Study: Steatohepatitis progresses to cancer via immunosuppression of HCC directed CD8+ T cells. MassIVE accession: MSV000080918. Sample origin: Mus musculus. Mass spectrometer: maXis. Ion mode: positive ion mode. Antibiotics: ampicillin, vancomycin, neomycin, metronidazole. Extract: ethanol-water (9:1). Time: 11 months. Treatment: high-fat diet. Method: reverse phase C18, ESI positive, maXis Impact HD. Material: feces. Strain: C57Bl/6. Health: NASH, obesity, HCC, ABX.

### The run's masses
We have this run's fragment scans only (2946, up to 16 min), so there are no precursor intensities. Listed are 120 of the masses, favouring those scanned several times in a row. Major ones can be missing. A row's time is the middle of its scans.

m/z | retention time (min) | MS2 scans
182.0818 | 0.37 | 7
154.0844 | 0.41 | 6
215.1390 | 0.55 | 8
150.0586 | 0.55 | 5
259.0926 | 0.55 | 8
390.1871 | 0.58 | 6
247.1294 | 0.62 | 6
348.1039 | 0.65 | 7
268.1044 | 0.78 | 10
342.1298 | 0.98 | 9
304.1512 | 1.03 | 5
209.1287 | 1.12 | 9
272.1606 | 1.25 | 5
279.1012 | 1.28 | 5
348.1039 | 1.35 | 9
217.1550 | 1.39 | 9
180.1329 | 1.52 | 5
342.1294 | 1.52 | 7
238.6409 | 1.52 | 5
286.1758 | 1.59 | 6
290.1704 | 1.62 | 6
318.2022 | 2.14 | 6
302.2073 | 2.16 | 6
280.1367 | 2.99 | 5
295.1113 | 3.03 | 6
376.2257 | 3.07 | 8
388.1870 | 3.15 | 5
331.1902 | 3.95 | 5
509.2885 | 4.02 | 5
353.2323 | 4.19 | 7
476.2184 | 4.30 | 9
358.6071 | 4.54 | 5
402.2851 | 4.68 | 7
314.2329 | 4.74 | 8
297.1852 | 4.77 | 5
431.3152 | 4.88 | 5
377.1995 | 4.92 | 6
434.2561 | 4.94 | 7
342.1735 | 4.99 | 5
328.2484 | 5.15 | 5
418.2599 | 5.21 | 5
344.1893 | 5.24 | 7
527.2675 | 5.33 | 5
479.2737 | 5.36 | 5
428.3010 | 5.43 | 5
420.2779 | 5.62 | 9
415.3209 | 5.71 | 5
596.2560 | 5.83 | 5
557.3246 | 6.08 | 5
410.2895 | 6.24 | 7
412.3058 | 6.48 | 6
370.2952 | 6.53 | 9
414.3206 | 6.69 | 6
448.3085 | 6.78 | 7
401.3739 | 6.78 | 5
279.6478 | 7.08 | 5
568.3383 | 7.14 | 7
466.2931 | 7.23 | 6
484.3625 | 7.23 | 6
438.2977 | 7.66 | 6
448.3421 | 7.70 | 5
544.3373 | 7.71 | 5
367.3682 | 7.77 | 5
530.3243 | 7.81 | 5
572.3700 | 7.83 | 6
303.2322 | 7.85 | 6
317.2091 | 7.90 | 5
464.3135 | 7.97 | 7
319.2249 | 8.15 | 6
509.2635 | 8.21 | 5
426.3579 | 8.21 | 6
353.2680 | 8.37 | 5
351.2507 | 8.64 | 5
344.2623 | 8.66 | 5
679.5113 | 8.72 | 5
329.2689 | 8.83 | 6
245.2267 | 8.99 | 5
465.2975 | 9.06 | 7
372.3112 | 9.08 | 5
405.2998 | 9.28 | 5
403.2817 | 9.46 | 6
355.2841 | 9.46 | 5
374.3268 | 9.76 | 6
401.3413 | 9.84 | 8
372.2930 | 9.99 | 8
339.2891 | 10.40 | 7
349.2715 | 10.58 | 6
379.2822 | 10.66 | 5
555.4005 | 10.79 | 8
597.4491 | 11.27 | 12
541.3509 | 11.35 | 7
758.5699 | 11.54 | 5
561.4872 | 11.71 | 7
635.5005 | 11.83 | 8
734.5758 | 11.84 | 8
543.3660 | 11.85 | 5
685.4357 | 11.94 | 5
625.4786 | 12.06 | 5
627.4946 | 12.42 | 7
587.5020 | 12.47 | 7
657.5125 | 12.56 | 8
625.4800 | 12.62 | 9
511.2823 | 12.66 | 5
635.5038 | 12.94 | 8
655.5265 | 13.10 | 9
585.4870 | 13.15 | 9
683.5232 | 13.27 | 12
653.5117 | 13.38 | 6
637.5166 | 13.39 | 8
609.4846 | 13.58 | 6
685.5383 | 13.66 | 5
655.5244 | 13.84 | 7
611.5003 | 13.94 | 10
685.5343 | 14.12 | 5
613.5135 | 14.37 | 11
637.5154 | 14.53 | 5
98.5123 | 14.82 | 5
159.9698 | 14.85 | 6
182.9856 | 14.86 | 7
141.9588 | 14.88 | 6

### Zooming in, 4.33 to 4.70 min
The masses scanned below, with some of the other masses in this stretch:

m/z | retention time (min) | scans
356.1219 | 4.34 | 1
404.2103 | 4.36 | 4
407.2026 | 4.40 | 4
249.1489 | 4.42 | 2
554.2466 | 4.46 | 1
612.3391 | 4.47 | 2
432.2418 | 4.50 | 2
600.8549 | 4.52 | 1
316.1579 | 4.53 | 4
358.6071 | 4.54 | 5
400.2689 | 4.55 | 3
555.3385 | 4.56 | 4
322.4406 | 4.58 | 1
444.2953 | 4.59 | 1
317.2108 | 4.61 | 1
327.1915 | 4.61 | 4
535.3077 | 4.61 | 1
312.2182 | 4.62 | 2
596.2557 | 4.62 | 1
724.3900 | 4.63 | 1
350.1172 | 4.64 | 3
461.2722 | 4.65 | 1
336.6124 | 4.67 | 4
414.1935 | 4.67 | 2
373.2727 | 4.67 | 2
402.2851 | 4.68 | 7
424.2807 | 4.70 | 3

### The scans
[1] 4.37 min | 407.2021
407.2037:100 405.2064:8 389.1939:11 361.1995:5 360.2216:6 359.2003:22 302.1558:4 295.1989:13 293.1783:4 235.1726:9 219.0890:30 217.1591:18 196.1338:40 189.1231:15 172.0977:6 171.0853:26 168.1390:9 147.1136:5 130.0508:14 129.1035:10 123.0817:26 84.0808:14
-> Neutral losses: CH4S to 359.2003. Low-mass fragments fit 172.0977 C8H14NO3+, 168.1390 C10H18NO+, 84.0808 C5H10N+. Commonly read as 84.0808 (lysine or pipecolate immonium), though other structures fit. Formula: undetermined. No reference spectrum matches.

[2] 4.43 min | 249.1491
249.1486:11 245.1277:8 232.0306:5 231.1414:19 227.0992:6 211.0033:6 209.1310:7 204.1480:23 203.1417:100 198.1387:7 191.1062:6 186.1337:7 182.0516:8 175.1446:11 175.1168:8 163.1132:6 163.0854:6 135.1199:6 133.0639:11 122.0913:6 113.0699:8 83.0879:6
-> Ion formula C15H21O3+; adduct and structure open. A better scan would help confirm this.

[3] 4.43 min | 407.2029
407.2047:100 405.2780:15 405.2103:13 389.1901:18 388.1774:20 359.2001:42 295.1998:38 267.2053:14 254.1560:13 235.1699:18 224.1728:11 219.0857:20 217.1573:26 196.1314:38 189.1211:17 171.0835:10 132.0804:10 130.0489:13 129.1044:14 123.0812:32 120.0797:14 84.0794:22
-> Neutral losses: CH4S to 359.2001. Low-mass fragments fit 132.0804 C9H10N+, 123.0812 C8H11O+. Formula: undetermined. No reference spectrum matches.

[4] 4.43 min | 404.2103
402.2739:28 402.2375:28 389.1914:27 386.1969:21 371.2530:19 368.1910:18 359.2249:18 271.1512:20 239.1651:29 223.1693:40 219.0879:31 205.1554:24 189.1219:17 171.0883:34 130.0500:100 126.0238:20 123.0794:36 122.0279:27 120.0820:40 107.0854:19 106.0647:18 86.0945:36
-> Low-mass fragments fit 130.0500 C5H8NO3+, 107.0854 C8H11+, 106.0647 C7H8N+. Formula: undetermined. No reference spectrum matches.

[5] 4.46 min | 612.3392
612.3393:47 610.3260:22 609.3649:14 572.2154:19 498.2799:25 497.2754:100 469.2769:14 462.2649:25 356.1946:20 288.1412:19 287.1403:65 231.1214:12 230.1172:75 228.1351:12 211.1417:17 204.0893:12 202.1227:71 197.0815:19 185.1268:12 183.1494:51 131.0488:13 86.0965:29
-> Ion C32H46N5O7+, likely [M+H]+ of C32H45N5O7; structure open. (p = 0.88).
Annotated peaks:
  86.0965: C5H12N+
  131.0488: C9H7O+
  183.1494: C10H19N2O+
  202.1227: C13H16NO+
  204.0893: C11H12N2O2+•
  211.1417: C9H17N5O+•
  228.1351: C10H18N3O3+
  230.1172: C14H16NO2+
  287.1403: C16H19N2O3+
  469.2769: C23H39N3O7+•
  497.2754: C27H37N4O5+
  612.3393: C32H46N5O7+ precursor

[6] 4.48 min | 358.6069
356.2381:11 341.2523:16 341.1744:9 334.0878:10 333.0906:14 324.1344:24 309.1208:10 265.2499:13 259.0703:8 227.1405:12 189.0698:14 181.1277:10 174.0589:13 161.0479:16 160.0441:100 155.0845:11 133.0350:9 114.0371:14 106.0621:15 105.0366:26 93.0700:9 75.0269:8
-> Low-mass fragments fit 93.0700 C7H9+. Formula: undetermined. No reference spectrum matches.

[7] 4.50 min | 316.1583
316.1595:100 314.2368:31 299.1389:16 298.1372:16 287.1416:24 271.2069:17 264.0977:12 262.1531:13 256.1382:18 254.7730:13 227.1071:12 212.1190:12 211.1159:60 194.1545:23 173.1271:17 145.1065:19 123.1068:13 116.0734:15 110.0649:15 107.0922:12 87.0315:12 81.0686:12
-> Neutral losses: C2H4O2 to 256.1382. Formula: undetermined. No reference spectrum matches.

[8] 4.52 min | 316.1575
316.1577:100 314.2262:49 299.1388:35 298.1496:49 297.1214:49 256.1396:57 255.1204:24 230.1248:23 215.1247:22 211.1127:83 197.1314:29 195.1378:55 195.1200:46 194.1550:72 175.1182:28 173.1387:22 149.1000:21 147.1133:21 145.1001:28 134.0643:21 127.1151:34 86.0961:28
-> Low-mass fragments fit 173.1387 C7H17N4O+, 86.0961 C5H12N+. Commonly read as 86.0961 (leucine or isoleucine immonium), though other structures fit. Formula: undetermined. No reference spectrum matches.

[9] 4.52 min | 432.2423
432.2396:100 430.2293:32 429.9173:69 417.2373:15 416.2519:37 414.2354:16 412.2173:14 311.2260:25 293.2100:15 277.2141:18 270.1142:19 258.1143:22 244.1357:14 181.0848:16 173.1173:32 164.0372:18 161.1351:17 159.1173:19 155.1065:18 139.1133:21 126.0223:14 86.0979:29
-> Low-mass fragments fit 159.1173 C12H15+. Formula: undetermined. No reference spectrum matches.

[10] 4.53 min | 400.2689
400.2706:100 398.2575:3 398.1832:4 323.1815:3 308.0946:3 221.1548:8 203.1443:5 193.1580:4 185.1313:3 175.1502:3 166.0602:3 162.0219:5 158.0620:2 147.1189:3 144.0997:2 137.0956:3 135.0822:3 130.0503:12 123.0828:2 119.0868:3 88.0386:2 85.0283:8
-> Ion C21H38NO6+, likely [M+H]+ of C21H37NO6; structure open.

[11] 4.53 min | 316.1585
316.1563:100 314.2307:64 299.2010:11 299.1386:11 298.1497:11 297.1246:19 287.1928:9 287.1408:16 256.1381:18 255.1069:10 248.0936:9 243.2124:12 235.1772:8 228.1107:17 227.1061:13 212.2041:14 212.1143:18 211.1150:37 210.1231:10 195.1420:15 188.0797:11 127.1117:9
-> Neutral losses: C2H4O2 to 256.1381. Formula: undetermined. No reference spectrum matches.

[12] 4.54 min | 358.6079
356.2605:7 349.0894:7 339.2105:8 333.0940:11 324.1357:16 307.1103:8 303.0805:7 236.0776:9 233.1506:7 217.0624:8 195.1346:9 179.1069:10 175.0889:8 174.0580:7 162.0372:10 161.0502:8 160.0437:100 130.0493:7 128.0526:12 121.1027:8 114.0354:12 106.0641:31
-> Low-mass fragments fit 130.0493 C5H8NO3+. Formula: undetermined. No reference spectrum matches.

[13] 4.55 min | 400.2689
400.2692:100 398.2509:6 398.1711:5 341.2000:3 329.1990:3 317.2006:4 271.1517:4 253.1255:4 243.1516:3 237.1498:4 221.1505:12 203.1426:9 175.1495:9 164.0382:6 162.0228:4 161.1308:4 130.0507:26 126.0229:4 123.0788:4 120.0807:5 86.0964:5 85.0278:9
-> Best ion formula, uncertain: C21H38NO6+. A better scan would help confirm this.

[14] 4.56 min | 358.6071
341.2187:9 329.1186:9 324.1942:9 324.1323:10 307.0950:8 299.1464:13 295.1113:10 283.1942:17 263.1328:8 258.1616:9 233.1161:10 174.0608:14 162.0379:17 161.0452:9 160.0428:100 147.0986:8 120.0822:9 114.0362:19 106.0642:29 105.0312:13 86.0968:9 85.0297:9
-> Low-mass fragments fit 106.0642 C7H8N+, 86.0968 C5H12N+. Formula: undetermined. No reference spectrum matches.

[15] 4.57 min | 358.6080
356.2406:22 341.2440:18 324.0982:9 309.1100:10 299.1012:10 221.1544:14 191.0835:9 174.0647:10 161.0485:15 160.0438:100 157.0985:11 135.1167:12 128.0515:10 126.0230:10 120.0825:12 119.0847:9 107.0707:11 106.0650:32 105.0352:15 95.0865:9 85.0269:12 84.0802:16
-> Low-mass fragments fit 135.1167 C10H15+, 119.0847 C9H11+, 106.0650 C7H8N+, 84.0802 C5H10N+. Commonly read as 84.0802 (lysine or pipecolate immonium), though other structures fit. Formula: undetermined. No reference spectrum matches.

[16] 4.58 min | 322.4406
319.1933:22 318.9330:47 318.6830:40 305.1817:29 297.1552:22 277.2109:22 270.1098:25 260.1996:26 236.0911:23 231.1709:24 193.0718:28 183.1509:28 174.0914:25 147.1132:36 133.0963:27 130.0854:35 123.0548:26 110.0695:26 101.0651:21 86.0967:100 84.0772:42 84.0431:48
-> Low-mass fragments fit 86.0967 C5H12N+. Commonly read as 86.0967 (leucine or isoleucine immonium), though other structures fit. Formula: undetermined. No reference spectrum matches.

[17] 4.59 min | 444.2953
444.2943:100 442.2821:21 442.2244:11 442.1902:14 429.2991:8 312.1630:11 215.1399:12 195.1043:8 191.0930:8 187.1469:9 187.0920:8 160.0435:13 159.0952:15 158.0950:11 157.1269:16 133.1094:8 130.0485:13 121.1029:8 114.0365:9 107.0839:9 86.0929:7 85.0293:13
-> Best ion formula, uncertain: C23H42NO7+.

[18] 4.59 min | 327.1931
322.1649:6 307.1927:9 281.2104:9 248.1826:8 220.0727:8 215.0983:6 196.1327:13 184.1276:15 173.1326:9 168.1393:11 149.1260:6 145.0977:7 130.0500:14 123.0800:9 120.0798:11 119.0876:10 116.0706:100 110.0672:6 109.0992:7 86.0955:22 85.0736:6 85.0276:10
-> Best ion formula, uncertain: C16H27N2O5+. A better scan would help confirm this. (p = 0.64).
Annotated peaks:
  85.0276: C4H5O2+
  86.0955: C5H12N+
  116.0706: C5H10NO2+
  120.0798: C8H10N+
  123.0800: C8H11O+
  130.0500: C5H8NO3+
  145.0977: C6H13N2O2+
  173.1326: C13H17+
  196.1327: C11H18NO2+

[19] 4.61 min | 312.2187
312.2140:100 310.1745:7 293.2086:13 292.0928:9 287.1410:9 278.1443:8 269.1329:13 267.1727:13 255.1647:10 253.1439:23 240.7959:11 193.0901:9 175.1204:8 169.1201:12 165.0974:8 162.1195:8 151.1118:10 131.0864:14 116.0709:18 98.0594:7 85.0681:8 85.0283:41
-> Low-mass fragments fit 151.1118 C10H15O+, 116.0709 C5H10NO2+, 85.0283 C4H5O2+. Formula: undetermined. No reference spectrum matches.

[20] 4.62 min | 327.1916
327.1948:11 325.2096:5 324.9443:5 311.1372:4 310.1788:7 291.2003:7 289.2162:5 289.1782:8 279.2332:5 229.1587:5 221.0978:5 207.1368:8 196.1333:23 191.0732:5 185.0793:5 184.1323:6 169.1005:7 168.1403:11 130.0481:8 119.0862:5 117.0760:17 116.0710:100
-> Best ion formula, uncertain: C16H27N2O5+. (p = 0.58).
Annotated peaks:
  116.0710: C5H10NO2+
  119.0862: C9H11+
  169.1005: C13H13+
  184.1323: C10H18NO2+
  196.1333: C11H18NO2+
  207.1368: C13H19O2+
  327.1948: C16H27N2O5+ precursor

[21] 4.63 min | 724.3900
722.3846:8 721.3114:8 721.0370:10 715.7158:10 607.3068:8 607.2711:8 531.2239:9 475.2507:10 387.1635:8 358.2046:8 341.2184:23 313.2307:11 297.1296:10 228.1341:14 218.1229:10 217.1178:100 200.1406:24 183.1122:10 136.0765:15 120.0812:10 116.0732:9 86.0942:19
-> Low-mass fragments fit 136.0765 C8H10NO+, 120.0812 C8H10N+. Commonly read as 136.0765 (tyrosine immonium), though other structures fit. Formula: undetermined. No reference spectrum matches.

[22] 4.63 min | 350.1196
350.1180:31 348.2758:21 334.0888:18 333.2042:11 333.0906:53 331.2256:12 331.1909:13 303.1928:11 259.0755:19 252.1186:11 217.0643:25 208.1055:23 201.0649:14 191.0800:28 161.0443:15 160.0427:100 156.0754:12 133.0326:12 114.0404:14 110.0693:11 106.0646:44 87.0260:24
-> Low-mass fragments fit 106.0646 C7H8N+. Formula: undetermined. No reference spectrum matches.

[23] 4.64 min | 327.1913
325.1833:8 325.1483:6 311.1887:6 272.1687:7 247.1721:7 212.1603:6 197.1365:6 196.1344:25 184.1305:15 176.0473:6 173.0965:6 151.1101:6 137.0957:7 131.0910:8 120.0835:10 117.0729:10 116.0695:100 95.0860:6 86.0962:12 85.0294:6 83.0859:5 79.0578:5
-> Best ion formula, uncertain: C16H27N2O5+. A better scan would help confirm this.

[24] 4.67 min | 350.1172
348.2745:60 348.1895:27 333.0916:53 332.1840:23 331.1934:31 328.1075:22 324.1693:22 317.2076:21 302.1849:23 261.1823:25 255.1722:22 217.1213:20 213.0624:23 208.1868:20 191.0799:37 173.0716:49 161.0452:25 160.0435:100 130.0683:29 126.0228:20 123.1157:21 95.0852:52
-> Neutral losses: NH3 to 333.0916. Low-mass fragments fit 95.0852 C7H11+. Formula: undetermined. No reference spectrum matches.

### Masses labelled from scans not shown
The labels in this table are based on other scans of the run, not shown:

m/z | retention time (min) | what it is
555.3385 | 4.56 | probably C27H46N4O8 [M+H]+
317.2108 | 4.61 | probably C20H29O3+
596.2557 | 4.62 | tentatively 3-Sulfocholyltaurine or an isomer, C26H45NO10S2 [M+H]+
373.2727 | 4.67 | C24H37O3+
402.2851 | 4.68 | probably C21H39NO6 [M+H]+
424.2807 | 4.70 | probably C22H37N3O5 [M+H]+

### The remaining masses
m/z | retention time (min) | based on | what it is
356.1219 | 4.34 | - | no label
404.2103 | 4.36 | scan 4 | no label
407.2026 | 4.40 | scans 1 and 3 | no label
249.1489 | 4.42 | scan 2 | probably C15H21O3+
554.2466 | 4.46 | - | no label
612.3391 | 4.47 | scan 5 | probably C32H45N5O7 [M+H]+
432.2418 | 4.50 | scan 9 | no label
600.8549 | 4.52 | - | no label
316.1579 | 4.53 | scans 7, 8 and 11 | no label
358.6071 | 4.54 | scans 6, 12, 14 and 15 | no label
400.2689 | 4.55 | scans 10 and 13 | probably C21H37NO6 [M+H]+
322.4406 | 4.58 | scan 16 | no label
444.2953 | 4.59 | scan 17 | tentatively C23H42NO7+
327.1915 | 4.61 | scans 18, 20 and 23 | tentatively C16H27N2O5+
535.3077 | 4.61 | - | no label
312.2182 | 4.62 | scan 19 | no label
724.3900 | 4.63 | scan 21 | no label
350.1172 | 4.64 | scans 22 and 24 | no label
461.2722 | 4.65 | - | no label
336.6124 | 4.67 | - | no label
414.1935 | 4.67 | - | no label